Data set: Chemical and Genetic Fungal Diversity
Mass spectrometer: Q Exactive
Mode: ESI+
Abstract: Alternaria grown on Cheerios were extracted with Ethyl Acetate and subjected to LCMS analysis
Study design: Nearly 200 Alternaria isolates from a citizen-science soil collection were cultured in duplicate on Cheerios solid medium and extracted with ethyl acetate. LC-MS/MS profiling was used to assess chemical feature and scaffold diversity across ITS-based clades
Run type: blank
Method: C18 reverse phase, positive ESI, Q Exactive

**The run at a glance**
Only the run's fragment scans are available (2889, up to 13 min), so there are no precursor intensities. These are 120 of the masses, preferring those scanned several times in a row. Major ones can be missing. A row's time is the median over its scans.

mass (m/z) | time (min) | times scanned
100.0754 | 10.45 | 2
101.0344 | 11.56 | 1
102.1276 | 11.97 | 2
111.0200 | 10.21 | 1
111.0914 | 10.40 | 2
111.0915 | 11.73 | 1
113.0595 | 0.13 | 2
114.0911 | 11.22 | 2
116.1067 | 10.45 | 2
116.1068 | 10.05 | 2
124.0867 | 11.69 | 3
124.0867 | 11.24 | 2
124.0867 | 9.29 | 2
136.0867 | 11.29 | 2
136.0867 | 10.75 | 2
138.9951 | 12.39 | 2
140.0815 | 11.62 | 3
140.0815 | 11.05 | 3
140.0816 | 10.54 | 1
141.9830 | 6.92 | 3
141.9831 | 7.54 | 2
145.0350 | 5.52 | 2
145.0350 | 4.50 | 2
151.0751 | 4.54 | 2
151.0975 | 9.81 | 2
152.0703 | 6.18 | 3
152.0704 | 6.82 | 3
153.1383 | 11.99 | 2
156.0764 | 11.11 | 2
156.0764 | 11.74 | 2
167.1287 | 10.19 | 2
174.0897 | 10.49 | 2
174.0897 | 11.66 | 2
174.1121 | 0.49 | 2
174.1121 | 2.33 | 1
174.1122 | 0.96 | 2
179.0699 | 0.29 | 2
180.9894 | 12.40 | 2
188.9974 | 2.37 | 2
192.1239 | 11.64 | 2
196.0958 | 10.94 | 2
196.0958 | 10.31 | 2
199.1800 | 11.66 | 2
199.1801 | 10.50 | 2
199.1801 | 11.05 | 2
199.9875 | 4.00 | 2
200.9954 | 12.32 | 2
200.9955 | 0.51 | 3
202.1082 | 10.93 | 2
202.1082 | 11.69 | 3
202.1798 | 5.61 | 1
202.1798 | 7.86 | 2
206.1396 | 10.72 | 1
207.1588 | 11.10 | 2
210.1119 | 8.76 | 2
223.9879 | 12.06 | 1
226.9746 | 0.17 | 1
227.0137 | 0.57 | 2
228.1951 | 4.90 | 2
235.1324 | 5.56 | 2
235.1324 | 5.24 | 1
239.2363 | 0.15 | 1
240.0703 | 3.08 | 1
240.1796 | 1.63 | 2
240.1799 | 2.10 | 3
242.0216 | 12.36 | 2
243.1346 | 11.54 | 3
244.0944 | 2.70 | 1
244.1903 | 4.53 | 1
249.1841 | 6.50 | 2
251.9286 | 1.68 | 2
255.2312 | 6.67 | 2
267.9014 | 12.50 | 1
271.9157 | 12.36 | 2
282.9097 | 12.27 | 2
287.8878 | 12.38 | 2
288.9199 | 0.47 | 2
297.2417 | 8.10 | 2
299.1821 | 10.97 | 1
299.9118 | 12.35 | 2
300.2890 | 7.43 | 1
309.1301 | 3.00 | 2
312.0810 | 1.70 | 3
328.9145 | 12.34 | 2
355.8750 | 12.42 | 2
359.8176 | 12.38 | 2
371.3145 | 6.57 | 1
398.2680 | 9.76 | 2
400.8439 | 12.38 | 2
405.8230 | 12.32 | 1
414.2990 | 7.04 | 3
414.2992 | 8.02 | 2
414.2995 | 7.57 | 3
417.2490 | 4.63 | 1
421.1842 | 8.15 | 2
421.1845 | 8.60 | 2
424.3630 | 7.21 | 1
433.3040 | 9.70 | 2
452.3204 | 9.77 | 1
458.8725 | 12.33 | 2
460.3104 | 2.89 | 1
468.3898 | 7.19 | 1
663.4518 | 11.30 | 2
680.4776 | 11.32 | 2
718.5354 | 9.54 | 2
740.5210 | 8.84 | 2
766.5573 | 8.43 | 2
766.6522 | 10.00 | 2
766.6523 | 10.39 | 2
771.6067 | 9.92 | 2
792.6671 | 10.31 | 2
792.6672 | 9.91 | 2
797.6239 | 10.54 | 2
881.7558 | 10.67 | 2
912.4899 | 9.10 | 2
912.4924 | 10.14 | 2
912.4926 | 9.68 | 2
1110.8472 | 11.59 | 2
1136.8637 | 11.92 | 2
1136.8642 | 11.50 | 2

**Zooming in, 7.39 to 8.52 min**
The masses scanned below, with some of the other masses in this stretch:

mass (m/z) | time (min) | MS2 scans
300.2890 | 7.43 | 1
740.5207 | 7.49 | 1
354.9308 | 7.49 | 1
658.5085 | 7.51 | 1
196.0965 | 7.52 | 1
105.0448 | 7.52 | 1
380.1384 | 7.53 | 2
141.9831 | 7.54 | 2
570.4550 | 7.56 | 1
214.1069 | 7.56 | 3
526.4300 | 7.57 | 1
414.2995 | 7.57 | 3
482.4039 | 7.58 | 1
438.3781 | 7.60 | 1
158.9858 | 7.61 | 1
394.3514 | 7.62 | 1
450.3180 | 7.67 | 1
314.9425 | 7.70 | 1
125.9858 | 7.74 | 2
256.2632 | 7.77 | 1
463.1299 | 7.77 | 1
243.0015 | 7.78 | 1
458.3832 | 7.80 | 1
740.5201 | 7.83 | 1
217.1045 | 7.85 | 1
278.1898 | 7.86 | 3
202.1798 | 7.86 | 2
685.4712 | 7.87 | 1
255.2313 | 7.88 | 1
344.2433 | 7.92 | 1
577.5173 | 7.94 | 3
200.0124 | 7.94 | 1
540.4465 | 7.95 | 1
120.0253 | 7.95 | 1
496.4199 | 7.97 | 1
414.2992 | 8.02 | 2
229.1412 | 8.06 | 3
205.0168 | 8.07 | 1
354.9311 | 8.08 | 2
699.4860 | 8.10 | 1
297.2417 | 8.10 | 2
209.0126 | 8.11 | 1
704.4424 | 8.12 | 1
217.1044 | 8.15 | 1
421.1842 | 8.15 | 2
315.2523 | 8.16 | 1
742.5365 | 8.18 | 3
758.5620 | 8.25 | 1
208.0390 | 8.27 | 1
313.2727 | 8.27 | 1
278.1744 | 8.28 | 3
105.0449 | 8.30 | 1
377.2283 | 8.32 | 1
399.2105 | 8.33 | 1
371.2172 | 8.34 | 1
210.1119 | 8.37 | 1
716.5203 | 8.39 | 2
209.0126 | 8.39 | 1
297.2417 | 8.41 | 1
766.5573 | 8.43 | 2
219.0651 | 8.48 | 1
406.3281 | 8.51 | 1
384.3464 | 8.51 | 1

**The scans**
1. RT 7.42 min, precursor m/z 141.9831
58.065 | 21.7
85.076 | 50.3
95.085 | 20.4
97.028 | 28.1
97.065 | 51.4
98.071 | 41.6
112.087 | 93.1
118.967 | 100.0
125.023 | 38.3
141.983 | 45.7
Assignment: Unassigned.

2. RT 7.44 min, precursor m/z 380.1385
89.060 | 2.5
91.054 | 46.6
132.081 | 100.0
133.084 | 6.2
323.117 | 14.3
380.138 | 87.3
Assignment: Peaks explained: 323.117 C22H15N2O+, 132.081 C9H10N+, 91.054 C7H7+. [M+H]+ of C24H17N3O2, probably Benzomalvin B, CN1C(=O)c2ccccc2-n2c(nc3ccccc3c2=O)C1=Cc1ccccc1. Class: Pyrimidodiazepines.
Ranked candidates for C24H17N3O2 [M+H]+:
  Benzomalvin B, CN1C(=O)c2ccccc2-n2c(nc3ccccc3c2=O)C1=Cc1ccccc1: 0.73
  something else: 0.27

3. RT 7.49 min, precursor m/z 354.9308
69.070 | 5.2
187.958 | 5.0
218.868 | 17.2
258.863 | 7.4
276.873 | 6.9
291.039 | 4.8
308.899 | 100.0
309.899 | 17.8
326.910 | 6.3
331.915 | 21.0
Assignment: Reads as inorganic or metal-containing ion.

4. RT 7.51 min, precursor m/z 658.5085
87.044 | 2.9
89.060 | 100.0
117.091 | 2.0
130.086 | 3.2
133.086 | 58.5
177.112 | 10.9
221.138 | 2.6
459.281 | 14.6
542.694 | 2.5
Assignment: Fragment formulas: 459.281 C20H43O11+, 133.086 C6H13O3+, 89.060 C4H9O2+. Likely formula C33H68O11 ([M+NH4]+, ion C33H72NO11+). Class: Organooxygen compounds.
Ranked candidates for C33H68O11 [M+NH4]+:
  C13-Alcohol-10-ethoxylate, CCCCCCCCCCCCCOCCOCCOCCOCCOCCOCCOCCOCCOCCOCCO: 0.23
  CCCCCCCCCCCC(C)OCCOCCOCCOCCOCCOCCOCCOCCOCCOCCO: 0.20
  CC(C)CCCCCCCCCCOCCOCCOCCOCCOCCOCCOCCOCCOCCOCCO: 0.05
  something else: 0.52

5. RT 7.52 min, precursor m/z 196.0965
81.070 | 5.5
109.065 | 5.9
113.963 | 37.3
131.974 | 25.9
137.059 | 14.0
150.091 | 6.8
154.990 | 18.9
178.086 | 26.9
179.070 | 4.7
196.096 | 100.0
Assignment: Likely formula C10H13NO3 ([M+H]+, ion C10H14NO3+).

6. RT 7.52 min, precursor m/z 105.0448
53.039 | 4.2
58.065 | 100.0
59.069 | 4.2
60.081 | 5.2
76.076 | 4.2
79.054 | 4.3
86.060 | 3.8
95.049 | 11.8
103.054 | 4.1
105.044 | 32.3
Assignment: No confident match or formula.

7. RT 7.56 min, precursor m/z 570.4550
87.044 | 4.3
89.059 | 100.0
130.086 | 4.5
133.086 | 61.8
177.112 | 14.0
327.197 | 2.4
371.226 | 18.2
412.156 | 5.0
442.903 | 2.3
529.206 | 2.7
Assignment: Likely formula C29H60O9 ([M+NH4]+, ion C29H64NO9+). Class: Organooxygen compounds.
Ranked candidates for C29H60O9 [M+NH4]+:
  CCCCCCCCCCCC(C)OCCOCCOCCOCCOCCOCCOCCOCCO: 0.26
  CCCCCCCCCCCCCOCCOCCOCCOCCOCCOCCOCCOCCO: 0.14
  CCCCCCCCCCC(CC)OCCOCCOCCOCCOCCOCCOCCOCCO (in silico): 0.04
  CCCCCCC(CCCCCC)OCCOCCOCCOCCOCCOCCOCCOCCO (in silico): 0.03
  something else: 0.53

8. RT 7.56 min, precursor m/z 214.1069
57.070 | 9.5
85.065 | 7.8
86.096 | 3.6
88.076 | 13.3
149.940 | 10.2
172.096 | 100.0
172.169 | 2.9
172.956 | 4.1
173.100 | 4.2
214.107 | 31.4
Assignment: Likely formula C10H15NO4 ([M+H]+, ion C10H16NO4+).

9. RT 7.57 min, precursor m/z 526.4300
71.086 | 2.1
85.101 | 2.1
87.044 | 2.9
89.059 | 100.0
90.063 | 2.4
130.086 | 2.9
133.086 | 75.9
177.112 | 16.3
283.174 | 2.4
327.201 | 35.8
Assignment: Likely formula C27H56O8 ([M+NH4]+, ion C27H60NO8+). Class: Organooxygen compounds.
Ranked candidates for C27H56O8 [M+NH4]+:
  CCCCCCCCCCCCCOCCOCCOCCOCCOCCOCCOCCO: 0.19
  CCCCCCCCCCCC(C)OCCOCCOCCOCCOCCOCCOCCO (in silico): 0.10
  something else: 0.71

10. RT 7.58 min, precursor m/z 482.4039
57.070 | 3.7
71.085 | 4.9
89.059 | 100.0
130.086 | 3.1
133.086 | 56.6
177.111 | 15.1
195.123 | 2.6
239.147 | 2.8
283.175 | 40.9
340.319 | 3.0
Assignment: Likely formula C25H52O7 ([M+NH4]+, ion C25H56NO7+).
Ranked candidates for C25H52O7 [M+NH4]+:
  CCCCCCCCCCCCCOCCOCCOCCOCCOCCOCCO: 0.28
  CCCCCCCCCCCC(C)OCCOCCOCCOCCOCCOCCO (in silico): 0.06
  something else: 0.66

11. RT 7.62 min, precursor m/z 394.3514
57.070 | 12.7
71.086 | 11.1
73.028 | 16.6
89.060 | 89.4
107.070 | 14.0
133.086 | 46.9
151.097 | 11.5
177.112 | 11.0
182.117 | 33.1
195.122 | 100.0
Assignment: Likely formula C21H44O5 ([M+NH4]+, ion C21H48NO5+). Class: Organooxygen compounds.
Ranked candidates for C21H44O5 [M+NH4]+:
  2-[2-[2-(2-tridecoxyethoxy)ethoxy]ethoxy]ethanol, CCCCCCCCCCCCCOCCOCCOCCOCCO: 0.13
  2-[2-[2-(2-tridecan-7-yloxyethoxy)ethoxy]ethoxy]ethanol, CCCCCCC(CCCCCC)OCCOCCOCCOCCO: 0.06
  CCCCCCCCCCCC(C)OCCOCCOCCOCCO (in silico): 0.04
  something else: 0.77

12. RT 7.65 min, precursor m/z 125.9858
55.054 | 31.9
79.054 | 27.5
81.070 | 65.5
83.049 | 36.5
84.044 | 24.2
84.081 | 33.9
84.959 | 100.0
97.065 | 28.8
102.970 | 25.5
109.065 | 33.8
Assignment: Unassigned.

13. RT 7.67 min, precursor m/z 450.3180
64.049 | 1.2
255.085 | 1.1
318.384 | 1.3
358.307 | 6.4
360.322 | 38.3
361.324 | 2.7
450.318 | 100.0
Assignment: Ion formula probably C24H45NNaO5+.

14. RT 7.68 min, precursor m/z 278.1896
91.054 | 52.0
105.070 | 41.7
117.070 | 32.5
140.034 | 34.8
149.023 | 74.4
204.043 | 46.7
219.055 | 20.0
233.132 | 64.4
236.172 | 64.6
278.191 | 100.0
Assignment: Composition C20H24N+; not identified further.

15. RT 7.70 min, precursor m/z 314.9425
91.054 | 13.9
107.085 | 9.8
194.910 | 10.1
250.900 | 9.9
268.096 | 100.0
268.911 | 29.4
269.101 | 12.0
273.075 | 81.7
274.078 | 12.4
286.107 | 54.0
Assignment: Small ions: 107.085 C8H11+, 91.054 C7H7+.

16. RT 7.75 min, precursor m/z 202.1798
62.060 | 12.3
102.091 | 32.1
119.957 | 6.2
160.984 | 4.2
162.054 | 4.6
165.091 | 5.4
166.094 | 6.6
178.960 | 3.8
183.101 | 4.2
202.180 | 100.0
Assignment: Likely formula C11H23NO2 ([M+H]+, ion C11H24NO2+).
Ranked candidates for C11H23NO2 [M+H]+:
  4-Hydroxy-1-(2-hydroxyethyl)-2,2,6,6-tetramethylpiperidine, CC1(C)CC(O)CC(C)(C)N1CCO: 0.42
  something else: 0.58

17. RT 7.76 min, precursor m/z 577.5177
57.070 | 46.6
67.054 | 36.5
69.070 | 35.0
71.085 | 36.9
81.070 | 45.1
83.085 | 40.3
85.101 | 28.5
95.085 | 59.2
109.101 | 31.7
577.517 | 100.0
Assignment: Ion formula probably C37H69O4+.

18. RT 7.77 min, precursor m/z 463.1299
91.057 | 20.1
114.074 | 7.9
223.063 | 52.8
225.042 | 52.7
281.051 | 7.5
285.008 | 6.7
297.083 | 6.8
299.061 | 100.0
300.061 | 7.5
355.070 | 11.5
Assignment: Reads as siloxane background ion.

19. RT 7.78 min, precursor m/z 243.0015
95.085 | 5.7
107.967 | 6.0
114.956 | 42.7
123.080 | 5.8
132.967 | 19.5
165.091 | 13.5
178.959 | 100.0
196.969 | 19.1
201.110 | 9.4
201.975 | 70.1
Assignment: Reads as inorganic or metal-containing ion.

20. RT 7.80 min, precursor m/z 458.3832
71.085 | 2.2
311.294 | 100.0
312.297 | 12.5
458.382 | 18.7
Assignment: Formula only (level 4): ion C26H52NO5+; adduct uncertain.

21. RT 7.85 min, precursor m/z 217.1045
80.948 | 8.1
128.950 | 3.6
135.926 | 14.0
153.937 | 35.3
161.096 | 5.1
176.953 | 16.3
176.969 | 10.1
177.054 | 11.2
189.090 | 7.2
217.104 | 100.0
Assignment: Unknown.

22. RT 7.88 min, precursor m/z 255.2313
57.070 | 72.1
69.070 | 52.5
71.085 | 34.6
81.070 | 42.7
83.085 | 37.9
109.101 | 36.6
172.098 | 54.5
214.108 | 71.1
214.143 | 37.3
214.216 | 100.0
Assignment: Assigned ions: 83.085 C6H11+, 81.070 C6H9+, 69.070 C5H9+, 57.070 C4H9+. Composition C16H31O2+; not identified further.

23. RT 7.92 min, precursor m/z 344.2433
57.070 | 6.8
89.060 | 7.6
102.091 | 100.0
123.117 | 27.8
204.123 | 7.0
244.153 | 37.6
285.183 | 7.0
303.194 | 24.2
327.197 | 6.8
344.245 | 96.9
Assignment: Candidate ion formulas, none certain: C18H34NO5+ 0.32. Small ions: 123.117 C9H15+, 102.091 C5H12NO+, 89.060 C4H9O2+, 57.070 C4H9+.

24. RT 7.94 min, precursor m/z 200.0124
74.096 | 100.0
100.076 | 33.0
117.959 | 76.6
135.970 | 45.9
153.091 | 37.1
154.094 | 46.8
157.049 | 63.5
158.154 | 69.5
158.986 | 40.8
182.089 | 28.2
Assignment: Unassigned.

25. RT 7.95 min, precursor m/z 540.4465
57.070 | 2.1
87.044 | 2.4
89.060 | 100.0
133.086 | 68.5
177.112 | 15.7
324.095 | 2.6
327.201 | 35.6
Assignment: [M+NH4]+ of C28H58O8; a weak lead is CCCCCCCCCCCCCCOCCOCCOCCOCCOCCOCCOCCO or something close to it. Class: Organooxygen compounds.

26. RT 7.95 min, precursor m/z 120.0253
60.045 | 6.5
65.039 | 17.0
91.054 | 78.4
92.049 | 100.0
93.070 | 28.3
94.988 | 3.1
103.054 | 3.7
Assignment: No annotation.

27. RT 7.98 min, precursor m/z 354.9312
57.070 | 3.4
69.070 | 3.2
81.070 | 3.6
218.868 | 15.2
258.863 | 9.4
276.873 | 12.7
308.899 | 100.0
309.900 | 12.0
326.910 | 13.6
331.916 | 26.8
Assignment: Reads as inorganic or metal-containing ion.

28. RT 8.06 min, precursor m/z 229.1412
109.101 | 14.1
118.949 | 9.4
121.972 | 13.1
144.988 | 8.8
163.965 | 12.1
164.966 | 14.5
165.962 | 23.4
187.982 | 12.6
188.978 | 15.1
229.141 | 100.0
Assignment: Small ions: 109.101 C8H13+.

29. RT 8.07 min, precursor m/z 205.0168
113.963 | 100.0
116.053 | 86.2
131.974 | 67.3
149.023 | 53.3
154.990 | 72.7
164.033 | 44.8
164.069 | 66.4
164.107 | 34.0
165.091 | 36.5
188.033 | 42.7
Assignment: No annotation.

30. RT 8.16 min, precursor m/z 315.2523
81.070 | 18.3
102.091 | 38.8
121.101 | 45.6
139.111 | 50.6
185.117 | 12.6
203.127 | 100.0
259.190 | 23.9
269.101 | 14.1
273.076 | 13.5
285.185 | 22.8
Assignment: Assigned product ions: 203.127 C10H19O4+, 139.111 C9H15O+, 121.101 C9H13+. [M+H]+ of C18H34O4; best candidate, uncertain: Dibutyl sebacate, CCCCOC(=O)CCCCCCCCC(=O)OCCCC. Class: Fatty Acyls.
Ranked candidates for C18H34O4 [M+H]+:
  Dibutyl sebacate, CCCCOC(=O)CCCCCCCCC(=O)OCCCC: 0.52
  1-O-butyl 10-O-(2-methylpropyl) decanedioate, CCCCOC(=O)CCCCCCCCC(=O)OCC(C)C: 0.08
  10-octoxy-10-oxodecanoic acid, CCCCCCCCOC(=O)CCCCCCCCC(=O)O: 0.04
  bis(2-methylpropyl) decanedioate, CC(C)COC(=O)CCCCCCCCC(=O)OCC(C)C: 0.03
  something else: 0.33

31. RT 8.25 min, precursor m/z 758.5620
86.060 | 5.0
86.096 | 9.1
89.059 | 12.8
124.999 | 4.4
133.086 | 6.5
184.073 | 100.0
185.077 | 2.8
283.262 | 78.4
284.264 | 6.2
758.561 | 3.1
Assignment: Small ions: 133.086 C6H13O3+, 89.059 C4H9O2+, 86.096 C5H12N+, 86.060 C4H8NO+.

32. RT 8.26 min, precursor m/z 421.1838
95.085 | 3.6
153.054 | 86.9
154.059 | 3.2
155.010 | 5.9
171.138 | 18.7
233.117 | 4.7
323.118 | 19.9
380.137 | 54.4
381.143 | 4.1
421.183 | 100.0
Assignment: Likely formula C22H28O8 ([M+H]+, ion C22H29O8+).
Ranked candidates for C22H28O8 [M+H]+:
  Emerone A, Cc1oc(=O)c2c(c1C)OC1(C)C(O)C(=O)C3(O)C(C)(C)C(=O)CC3(O)C(C)C1C2: 0.05
  Aspertetranone C, Cc1oc(=O)c2c(c1C)OC1(C)C(C2)C(C)C2(O)CC(=O)C(C)(C)C(=O)C2(O)C1O: 0.05
  something else: 0.90

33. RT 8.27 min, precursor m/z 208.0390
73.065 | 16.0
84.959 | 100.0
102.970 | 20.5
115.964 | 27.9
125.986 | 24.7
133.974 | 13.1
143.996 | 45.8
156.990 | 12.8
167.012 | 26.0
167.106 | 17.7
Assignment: Small ions: 73.065 C4H9O+.

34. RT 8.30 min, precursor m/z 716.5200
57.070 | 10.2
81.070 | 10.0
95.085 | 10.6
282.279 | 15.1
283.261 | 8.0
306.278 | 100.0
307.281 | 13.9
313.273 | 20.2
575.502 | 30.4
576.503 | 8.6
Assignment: Lipid: PE 34:2 (C39H74NO8P, [M+H]+).

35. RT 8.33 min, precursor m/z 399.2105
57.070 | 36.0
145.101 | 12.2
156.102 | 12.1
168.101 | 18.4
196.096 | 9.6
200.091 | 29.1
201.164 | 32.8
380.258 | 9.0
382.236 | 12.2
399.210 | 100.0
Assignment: Small ions: 156.102 C8H14NO2+, 145.101 C11H13+, 57.070 C4H9+.

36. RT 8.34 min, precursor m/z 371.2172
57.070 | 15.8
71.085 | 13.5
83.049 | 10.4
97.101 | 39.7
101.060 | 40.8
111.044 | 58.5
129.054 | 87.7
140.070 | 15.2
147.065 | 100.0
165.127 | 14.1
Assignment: Candidate ion formulas, none certain: C18H31N2O6+ 0.38. Small ions: 147.065 C6H11O4+, 129.054 C6H9O3+, 111.044 C6H7O2+, 101.060 C5H9O2+, 97.101 C7H13+.

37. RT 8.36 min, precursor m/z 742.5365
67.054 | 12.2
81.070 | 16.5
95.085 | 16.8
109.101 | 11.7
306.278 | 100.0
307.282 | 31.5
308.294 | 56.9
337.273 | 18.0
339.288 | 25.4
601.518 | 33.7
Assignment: Peaks explained: 601.518 C39H69O4+, 339.288 C21H39O3+, 308.294 C20H38NO+, 306.278 C20H36NO+. phosphatidylethanolamine; PE 36:3; C41H76NO8P; [M+H]+. Only the total of carbons and double bonds is known.

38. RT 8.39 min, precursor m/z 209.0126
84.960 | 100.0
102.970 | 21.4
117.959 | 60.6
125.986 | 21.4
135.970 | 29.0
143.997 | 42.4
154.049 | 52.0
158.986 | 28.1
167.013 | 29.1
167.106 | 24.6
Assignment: Not annotated.

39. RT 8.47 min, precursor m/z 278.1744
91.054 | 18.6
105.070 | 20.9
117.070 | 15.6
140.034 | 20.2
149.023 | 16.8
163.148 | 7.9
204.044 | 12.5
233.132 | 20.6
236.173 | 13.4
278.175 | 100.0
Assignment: Likely formula C16H23NO3 ([M+H]+, ion C16H24NO3+).
Ranked candidates for C16H23NO3 [M+H]+:
  Cordypyridone B, C=CC1(C)CC(C)CC(C)C1c1c(O)ccn(O)c1=O: 0.11
  CC1CC(C)C2c3c(ccn(O)c3=O)OC(C)C2(C)C1: 0.07
  Asperpyridone A, COn1ccc2c(c1=O)C1C(C)CC(C)CC1C(C)O2: 0.04
  something else: 0.78

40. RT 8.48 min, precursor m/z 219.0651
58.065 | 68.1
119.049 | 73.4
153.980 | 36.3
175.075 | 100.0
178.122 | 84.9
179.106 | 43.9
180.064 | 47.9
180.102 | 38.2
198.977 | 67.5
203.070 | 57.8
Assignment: Ion formula probably C12H11O4+. Some main peaks are unassigned, so the spectrum may be mixed.

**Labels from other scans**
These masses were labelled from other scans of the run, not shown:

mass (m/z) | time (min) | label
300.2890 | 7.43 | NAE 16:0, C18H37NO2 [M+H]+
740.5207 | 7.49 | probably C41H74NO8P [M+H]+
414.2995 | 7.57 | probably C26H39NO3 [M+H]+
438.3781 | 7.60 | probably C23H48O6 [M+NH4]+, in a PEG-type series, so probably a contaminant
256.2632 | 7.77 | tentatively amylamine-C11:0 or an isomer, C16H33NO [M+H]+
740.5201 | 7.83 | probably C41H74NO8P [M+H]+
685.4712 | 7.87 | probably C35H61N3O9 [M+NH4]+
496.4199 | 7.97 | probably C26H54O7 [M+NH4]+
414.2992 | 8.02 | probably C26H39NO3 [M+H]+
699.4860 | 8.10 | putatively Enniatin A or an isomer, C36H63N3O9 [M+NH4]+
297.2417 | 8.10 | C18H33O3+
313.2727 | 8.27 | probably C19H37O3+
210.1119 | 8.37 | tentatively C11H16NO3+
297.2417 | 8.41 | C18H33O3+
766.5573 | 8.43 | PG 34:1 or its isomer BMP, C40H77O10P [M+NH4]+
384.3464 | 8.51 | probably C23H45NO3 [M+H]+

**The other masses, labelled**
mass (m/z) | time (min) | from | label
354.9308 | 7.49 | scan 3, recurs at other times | probably an inorganic or metal-containing ion (perhaps background, or a peak's tail)
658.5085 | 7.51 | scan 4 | probably C33H68O11 [M+NH4]+
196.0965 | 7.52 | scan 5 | probably C10H13NO3 [M+H]+
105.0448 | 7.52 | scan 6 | not assigned
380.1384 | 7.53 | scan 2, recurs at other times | likely Benzomalvin B, C24H17N3O2 [M+H]+ (perhaps background, or a peak's tail)
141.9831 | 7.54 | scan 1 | not assigned
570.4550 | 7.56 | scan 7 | probably C29H60O9 [M+NH4]+, in a PEG-type series, so probably a contaminant
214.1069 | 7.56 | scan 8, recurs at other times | probably C10H15NO4 [M+H]+ (perhaps background, or a peak's tail)
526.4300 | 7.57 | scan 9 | probably C27H56O8 [M+NH4]+, in a PEG-type series, so probably a contaminant
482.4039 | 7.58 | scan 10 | probably C25H52O7 [M+NH4]+, in a PEG-type series, so probably a contaminant
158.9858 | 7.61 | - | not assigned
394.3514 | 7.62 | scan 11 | probably C21H44O5 [M+NH4]+, in a PEG-type series, so probably a contaminant
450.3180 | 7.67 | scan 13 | tentatively C24H45NNaO5+
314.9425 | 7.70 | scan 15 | not assigned
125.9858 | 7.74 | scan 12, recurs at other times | not assigned (perhaps background, or a peak's tail)
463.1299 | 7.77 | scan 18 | probably a siloxane background ion
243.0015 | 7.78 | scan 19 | probably an inorganic or metal-containing ion
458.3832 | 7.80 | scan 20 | C26H52NO5+
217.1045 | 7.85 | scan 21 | not assigned
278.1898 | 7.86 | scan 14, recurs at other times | C20H24N+ (perhaps background, or a peak's tail)
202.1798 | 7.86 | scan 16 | probably C11H23NO2 [M+H]+
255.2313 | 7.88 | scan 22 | C16H31O2+
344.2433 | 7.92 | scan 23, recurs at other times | not assigned (perhaps background, or a peak's tail)
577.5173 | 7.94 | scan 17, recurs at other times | tentatively C37H69O4+ (perhaps background, or a peak's tail)
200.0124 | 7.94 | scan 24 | not assigned
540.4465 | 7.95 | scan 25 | tentatively CCCCCCCCCCCCCCOCCOCCOCCOCCOCCOCCOCCO or an isomer, C28H58O8 [M+NH4]+, usually a lab contaminant
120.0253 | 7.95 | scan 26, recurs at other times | not assigned (perhaps background, or a peak's tail)
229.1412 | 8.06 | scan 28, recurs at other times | not assigned (perhaps background, or a peak's tail)
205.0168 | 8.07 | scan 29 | not assigned
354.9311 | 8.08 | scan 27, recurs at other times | probably an inorganic or metal-containing ion (perhaps background, or a peak's tail)
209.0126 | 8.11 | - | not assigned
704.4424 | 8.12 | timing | probably [M+Na]+ of the molecule that gives 699.4860 (putatively Enniatin A or an isomer)
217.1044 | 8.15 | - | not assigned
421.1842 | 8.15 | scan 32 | probably C22H28O8 [M+H]+
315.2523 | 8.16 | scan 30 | tentatively Dibutyl sebacate, C18H34O4 [M+H]+, usually a lab contaminant
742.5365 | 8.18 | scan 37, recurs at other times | PE 36:3, C41H76NO8P [M+H]+ (perhaps background, or a peak's tail)
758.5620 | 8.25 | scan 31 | not assigned
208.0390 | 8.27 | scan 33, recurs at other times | not assigned (perhaps background, or a peak's tail)
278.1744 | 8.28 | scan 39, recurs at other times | probably C16H23NO3 [M+H]+ (perhaps background, or a peak's tail)
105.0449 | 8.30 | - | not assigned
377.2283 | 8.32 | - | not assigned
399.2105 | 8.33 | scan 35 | not assigned
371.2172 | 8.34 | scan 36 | not assigned
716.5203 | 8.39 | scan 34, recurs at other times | PE 34:2, C39H74NO8P [M+H]+ (perhaps background, or a peak's tail)
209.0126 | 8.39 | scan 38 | not assigned
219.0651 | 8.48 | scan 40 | tentatively C12H11O4+ (the spectrum may be mixed)
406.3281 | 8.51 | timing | probably [M+Na]+ of the molecule that gives 384.3464 (C23H45NO3)

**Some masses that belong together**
- At 8.10 min, 2 masses probably come from one molecule, putatively Enniatin A or an isomer (C36H63N3O9): 699.4860 [M+NH4]+ and 704.4424 [M+Na]+.
- At 8.51 min, 2 masses probably come from one molecule, C23H45NO3: 384.3464 [M+H]+ and 406.3281 [M+Na]+.